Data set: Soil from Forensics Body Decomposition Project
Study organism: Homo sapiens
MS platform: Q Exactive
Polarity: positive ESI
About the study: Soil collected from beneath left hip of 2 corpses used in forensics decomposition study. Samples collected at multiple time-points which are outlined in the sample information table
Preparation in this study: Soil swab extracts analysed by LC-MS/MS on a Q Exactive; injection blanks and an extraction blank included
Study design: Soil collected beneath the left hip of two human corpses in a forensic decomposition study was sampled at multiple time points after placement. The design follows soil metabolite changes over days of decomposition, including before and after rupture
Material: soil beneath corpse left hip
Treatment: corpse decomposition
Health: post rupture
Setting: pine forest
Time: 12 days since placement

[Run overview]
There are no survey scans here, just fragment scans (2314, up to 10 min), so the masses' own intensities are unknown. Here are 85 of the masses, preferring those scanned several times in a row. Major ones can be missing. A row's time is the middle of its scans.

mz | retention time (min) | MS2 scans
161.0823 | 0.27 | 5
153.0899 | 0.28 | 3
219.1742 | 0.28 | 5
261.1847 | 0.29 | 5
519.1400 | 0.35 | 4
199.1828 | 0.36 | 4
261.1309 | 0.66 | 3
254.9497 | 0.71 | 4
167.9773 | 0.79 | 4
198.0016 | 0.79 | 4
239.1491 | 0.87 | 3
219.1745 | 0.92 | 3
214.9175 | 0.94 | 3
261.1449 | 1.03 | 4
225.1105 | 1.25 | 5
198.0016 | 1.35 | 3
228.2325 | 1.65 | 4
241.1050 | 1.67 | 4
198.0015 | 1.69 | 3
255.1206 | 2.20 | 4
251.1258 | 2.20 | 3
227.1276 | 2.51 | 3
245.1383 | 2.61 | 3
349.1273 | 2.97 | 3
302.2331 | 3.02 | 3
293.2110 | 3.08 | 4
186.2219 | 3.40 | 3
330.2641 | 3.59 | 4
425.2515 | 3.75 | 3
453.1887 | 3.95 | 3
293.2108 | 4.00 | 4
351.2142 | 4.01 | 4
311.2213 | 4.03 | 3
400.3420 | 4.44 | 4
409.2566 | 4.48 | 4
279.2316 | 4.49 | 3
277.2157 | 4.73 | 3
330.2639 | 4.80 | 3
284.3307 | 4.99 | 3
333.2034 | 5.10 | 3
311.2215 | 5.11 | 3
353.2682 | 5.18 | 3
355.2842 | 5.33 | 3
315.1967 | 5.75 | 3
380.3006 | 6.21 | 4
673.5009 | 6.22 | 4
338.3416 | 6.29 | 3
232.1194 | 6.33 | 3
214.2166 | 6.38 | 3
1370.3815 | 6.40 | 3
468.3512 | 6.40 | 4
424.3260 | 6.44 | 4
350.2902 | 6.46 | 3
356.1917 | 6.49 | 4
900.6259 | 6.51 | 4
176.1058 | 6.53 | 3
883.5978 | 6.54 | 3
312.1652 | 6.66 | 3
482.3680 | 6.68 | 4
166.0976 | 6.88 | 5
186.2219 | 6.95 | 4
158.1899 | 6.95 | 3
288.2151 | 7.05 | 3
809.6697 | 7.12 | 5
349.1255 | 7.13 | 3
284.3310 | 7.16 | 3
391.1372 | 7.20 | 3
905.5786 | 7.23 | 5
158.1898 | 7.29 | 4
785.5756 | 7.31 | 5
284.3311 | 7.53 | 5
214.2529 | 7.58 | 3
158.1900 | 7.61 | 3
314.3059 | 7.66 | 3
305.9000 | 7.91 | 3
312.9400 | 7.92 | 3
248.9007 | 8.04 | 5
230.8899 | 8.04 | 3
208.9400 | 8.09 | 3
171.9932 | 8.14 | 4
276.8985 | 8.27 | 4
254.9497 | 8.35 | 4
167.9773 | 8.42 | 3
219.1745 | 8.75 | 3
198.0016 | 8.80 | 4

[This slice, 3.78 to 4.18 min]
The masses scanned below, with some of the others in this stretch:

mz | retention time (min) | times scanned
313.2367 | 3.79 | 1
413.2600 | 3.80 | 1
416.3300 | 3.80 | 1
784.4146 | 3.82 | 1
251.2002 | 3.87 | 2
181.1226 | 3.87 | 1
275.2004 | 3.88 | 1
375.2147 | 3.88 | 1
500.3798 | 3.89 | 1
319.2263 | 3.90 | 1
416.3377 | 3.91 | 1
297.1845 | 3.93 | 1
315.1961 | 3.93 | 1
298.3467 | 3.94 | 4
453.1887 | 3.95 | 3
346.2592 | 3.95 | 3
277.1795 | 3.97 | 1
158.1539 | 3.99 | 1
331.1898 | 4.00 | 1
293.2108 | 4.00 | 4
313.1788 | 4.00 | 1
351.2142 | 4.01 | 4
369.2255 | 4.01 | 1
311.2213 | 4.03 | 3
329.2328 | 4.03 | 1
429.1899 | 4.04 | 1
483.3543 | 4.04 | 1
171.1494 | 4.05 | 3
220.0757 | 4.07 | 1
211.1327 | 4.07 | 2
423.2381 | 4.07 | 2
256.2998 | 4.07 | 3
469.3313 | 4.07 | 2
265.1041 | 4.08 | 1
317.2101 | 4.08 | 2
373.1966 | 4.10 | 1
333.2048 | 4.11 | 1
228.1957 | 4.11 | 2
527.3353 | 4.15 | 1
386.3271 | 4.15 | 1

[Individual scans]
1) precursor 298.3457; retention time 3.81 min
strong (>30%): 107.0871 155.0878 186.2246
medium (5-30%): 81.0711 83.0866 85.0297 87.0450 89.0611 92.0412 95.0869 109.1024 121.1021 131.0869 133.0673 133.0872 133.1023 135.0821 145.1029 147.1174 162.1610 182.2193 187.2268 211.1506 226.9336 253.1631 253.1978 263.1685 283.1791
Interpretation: Small ions: 87.0450 C4H7O2+, 83.0866 C6H11+, 81.0711 C6H9+. No confident formula. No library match.

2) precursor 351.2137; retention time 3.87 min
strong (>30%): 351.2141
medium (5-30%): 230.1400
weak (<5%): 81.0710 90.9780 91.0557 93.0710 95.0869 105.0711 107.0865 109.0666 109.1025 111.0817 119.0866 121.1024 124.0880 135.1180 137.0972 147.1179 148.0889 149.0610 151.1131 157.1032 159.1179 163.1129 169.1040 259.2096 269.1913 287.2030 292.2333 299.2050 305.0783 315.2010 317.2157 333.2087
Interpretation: Ion formula probably C18H32NaO5+. This scan alone may not settle the call.

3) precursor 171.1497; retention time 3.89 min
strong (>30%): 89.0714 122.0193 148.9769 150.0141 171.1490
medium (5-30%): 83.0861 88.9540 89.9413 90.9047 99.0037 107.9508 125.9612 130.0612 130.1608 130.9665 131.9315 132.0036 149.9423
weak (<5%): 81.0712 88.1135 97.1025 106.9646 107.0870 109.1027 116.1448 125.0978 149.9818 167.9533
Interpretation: Ion formula probably C9H19N2O+. The call may need more than this one scan. Much of the strong signal is not assigned to this ion.

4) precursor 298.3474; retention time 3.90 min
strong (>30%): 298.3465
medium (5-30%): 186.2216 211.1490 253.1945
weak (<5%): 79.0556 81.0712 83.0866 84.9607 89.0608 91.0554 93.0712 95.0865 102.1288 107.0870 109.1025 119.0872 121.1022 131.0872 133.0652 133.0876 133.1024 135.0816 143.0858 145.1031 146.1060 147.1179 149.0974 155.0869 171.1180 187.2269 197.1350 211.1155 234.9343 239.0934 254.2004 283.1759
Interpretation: The ion is C20H44N+. This scan alone may not settle the call.

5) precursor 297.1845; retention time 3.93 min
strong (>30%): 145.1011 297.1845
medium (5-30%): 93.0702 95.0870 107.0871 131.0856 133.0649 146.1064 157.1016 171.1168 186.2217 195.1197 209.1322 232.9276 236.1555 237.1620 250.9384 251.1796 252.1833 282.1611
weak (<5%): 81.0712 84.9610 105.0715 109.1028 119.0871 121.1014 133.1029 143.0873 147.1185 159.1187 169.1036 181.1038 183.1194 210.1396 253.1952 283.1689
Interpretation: The ion is C20H25O2+. (p = 1.00) Likely class: Prenol lipids.

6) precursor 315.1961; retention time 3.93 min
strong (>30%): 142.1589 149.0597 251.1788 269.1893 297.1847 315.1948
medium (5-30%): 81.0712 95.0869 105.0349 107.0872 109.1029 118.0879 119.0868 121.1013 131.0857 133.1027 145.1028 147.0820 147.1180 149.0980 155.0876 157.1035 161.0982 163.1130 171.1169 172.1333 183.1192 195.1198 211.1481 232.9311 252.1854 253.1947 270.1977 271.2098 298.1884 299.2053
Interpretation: The ion is C20H27O3+. (p = 1.00)

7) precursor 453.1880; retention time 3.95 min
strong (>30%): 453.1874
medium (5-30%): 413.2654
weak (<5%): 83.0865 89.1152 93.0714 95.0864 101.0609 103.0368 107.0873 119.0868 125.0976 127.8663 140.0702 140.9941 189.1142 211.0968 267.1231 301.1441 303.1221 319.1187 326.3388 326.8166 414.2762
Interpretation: Small ions: 119.0868 C9H11+, 95.0864 C7H11+, 83.0865 C6H11+. No confident formula. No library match.

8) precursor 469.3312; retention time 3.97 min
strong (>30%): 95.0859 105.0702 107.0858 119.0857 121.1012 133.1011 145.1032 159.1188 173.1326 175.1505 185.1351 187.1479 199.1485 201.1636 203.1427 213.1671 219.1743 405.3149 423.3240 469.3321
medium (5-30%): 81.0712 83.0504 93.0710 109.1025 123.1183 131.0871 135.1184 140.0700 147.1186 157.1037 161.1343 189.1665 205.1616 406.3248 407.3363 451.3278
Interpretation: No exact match. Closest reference: a known compound, C=C(C)C1CCC2(C(=O)O)CCC3(C)C(CCC4C5(C)CCC(=O)C(C)(C)C5C(O)CC43C)C12 ([M+H]+ 471.3469), shifted by -2.0157 (-H2). (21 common, 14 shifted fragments) So [M+H]+ of C30H44O4. Most simply two fewer hydrogens (one more ring or double bond), position undetermined. The link is tentative.

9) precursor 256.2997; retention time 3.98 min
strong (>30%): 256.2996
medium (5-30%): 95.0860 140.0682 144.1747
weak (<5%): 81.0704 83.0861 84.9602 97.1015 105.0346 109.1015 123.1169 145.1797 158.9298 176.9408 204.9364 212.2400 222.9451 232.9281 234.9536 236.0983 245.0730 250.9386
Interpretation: The ion is C17H38N+.

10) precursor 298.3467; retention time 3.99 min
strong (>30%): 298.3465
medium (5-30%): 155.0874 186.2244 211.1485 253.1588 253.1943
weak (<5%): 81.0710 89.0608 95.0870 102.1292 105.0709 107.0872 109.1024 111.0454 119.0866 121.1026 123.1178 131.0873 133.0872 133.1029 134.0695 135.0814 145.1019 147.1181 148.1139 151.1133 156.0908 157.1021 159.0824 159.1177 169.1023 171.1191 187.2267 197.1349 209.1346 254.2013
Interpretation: Ion formula probably C20H44N+. This scan alone may not settle the call.

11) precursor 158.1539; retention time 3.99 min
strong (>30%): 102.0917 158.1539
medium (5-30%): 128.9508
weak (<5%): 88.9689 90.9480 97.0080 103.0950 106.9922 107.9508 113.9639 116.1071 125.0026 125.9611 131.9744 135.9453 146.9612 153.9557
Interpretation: C9H20NO+; most likely C9H19NO as [M+H]+. No structure assigned. (p = 0.97)

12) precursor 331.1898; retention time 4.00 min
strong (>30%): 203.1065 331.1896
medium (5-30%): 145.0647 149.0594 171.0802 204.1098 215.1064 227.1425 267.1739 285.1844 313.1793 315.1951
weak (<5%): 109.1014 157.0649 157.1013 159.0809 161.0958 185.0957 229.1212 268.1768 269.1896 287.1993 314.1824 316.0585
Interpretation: Mass differences fit H2O to 313.1793. [M+H]+ of C20H26O4; a weak lead is 15-Hydroxy-7-oxodehydroabietic acid, CC(C)(O)c1ccc2c(c1)C(=O)CC1C(C)(C(=O)O)CCCC21C or something close to it. (p = 0.68). Likely class: Prenol lipids.
Structure candidates for C20H26O4 [M+H]+, most likely first:
31% 15-Hydroxy-7-oxodehydroabietic acid, CC(C)(O)c1ccc2c(c1)C(=O)CC1C(C)(C(=O)O)CCCC21C
69% none of these

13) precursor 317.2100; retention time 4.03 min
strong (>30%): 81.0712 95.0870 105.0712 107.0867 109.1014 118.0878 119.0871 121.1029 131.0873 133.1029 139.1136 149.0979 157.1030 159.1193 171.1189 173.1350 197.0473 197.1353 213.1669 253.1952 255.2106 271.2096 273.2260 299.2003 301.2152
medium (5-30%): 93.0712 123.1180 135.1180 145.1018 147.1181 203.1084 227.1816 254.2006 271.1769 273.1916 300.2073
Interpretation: Mass differences fit H2O to 299.2003, CH2O2 + H2O to 253.1952. Small ions: 147.1181 C11H15+, 145.1018 C11H13+, 135.1180 C10H15+, 109.1014 C8H13+, 107.0867 C8H11+. No confident formula. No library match.

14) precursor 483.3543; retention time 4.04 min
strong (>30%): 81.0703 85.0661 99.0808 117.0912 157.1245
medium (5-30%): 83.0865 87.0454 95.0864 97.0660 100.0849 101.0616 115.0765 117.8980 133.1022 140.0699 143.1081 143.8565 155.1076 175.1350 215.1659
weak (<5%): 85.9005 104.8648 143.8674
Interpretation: The ion is C24H51O9+. (p = 0.97) Likely class: Organooxygen compounds.

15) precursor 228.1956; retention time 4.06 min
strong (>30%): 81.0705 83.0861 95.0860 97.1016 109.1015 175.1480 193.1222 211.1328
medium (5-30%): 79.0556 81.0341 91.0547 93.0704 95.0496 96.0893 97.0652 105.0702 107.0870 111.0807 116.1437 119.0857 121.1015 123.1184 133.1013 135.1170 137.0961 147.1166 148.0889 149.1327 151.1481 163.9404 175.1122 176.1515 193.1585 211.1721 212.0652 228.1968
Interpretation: The ion is C13H26NO2+. (p = 1.00) Likely class: Fatty Acyls.

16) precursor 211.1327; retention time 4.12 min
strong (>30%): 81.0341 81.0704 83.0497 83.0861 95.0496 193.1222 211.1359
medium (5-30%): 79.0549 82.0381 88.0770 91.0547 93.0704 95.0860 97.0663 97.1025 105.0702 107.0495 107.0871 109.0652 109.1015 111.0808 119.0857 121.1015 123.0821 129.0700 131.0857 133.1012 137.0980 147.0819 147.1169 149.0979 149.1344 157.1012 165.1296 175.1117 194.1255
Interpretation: The ion is C12H19O3+. (p = 1.00)

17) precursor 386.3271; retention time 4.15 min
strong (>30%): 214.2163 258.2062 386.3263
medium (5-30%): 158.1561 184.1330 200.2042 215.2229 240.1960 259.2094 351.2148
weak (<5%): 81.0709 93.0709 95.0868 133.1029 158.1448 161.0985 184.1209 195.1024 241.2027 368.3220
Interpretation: Ion formula probably C22H44NO4+. (p = 0.73)

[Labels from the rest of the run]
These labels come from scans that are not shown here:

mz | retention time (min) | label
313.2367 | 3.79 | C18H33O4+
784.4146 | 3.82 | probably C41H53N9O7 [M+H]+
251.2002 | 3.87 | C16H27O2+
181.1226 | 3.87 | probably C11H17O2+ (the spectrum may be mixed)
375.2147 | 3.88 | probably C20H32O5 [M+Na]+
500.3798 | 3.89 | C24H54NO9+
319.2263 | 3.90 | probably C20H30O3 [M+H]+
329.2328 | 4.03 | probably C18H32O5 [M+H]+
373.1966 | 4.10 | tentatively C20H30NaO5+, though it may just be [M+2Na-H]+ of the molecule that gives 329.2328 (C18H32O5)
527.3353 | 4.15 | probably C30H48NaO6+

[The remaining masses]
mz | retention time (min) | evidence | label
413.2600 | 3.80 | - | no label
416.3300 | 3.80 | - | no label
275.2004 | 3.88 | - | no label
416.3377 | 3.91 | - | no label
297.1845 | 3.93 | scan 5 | C20H25O2+
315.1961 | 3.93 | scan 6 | C20H27O3+
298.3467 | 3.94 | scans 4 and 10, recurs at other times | probably C20H44N+ (perhaps background, or a peak's tail)
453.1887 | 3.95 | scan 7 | no label
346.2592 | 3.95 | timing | probably [M+NH4]+ of the molecule that gives 329.2328 (C18H32O5)
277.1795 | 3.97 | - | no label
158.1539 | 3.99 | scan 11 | probably C9H19NO [M+H]+
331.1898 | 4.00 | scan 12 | tentatively 15-Hydroxy-7-oxodehydroabietic acid or an isomer, C20H26O4 [M+H]+
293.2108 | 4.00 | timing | probably [M+H-2H2O]+ of the molecule that gives 329.2328 (C18H32O5)
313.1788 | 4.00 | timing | probably [M+H-H2O]+ of the molecule that gives 331.1898 (tentatively 15-Hydroxy-7-oxodehydroabietic acid or an isomer)
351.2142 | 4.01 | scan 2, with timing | probably [M+Na]+ of the molecule that gives 329.2328 (C18H32O5)
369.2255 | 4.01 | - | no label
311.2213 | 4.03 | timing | probably [M+H-H2O]+ of the molecule that gives 329.2328 (C18H32O5)
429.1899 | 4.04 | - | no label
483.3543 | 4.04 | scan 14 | C24H51O9+
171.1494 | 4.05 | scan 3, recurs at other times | tentatively C9H19N2O+ (the spectrum may be mixed) (perhaps background, or a peak's tail)
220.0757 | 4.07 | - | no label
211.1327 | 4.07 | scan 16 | C12H19O3+
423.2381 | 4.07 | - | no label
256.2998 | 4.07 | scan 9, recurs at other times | probably C17H38N+ (perhaps background, or a peak's tail)
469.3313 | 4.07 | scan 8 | probably C30H44O4 [M+H]+
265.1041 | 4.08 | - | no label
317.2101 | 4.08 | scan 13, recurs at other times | no label (perhaps background, or a peak's tail)
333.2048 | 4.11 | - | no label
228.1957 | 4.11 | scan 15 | C13H26NO2+
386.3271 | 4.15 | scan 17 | tentatively C22H44NO4+

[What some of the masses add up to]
- At 4.00 min, 2 masses probably come from one molecule, tentatively 15-Hydroxy-7-oxodehydroabietic acid or an isomer (C20H26O4): 331.1898 [M+H]+ and 313.1788 [M+H-H2O]+.
- At 4.03 min, 5 masses probably come from one molecule, C18H32O5: 329.2328 [M+H]+, 351.2142 [M+Na]+, 346.2592 [M+NH4]+, 311.2213 [M+H-H2O]+ and 293.2108 [M+H-2H2O]+.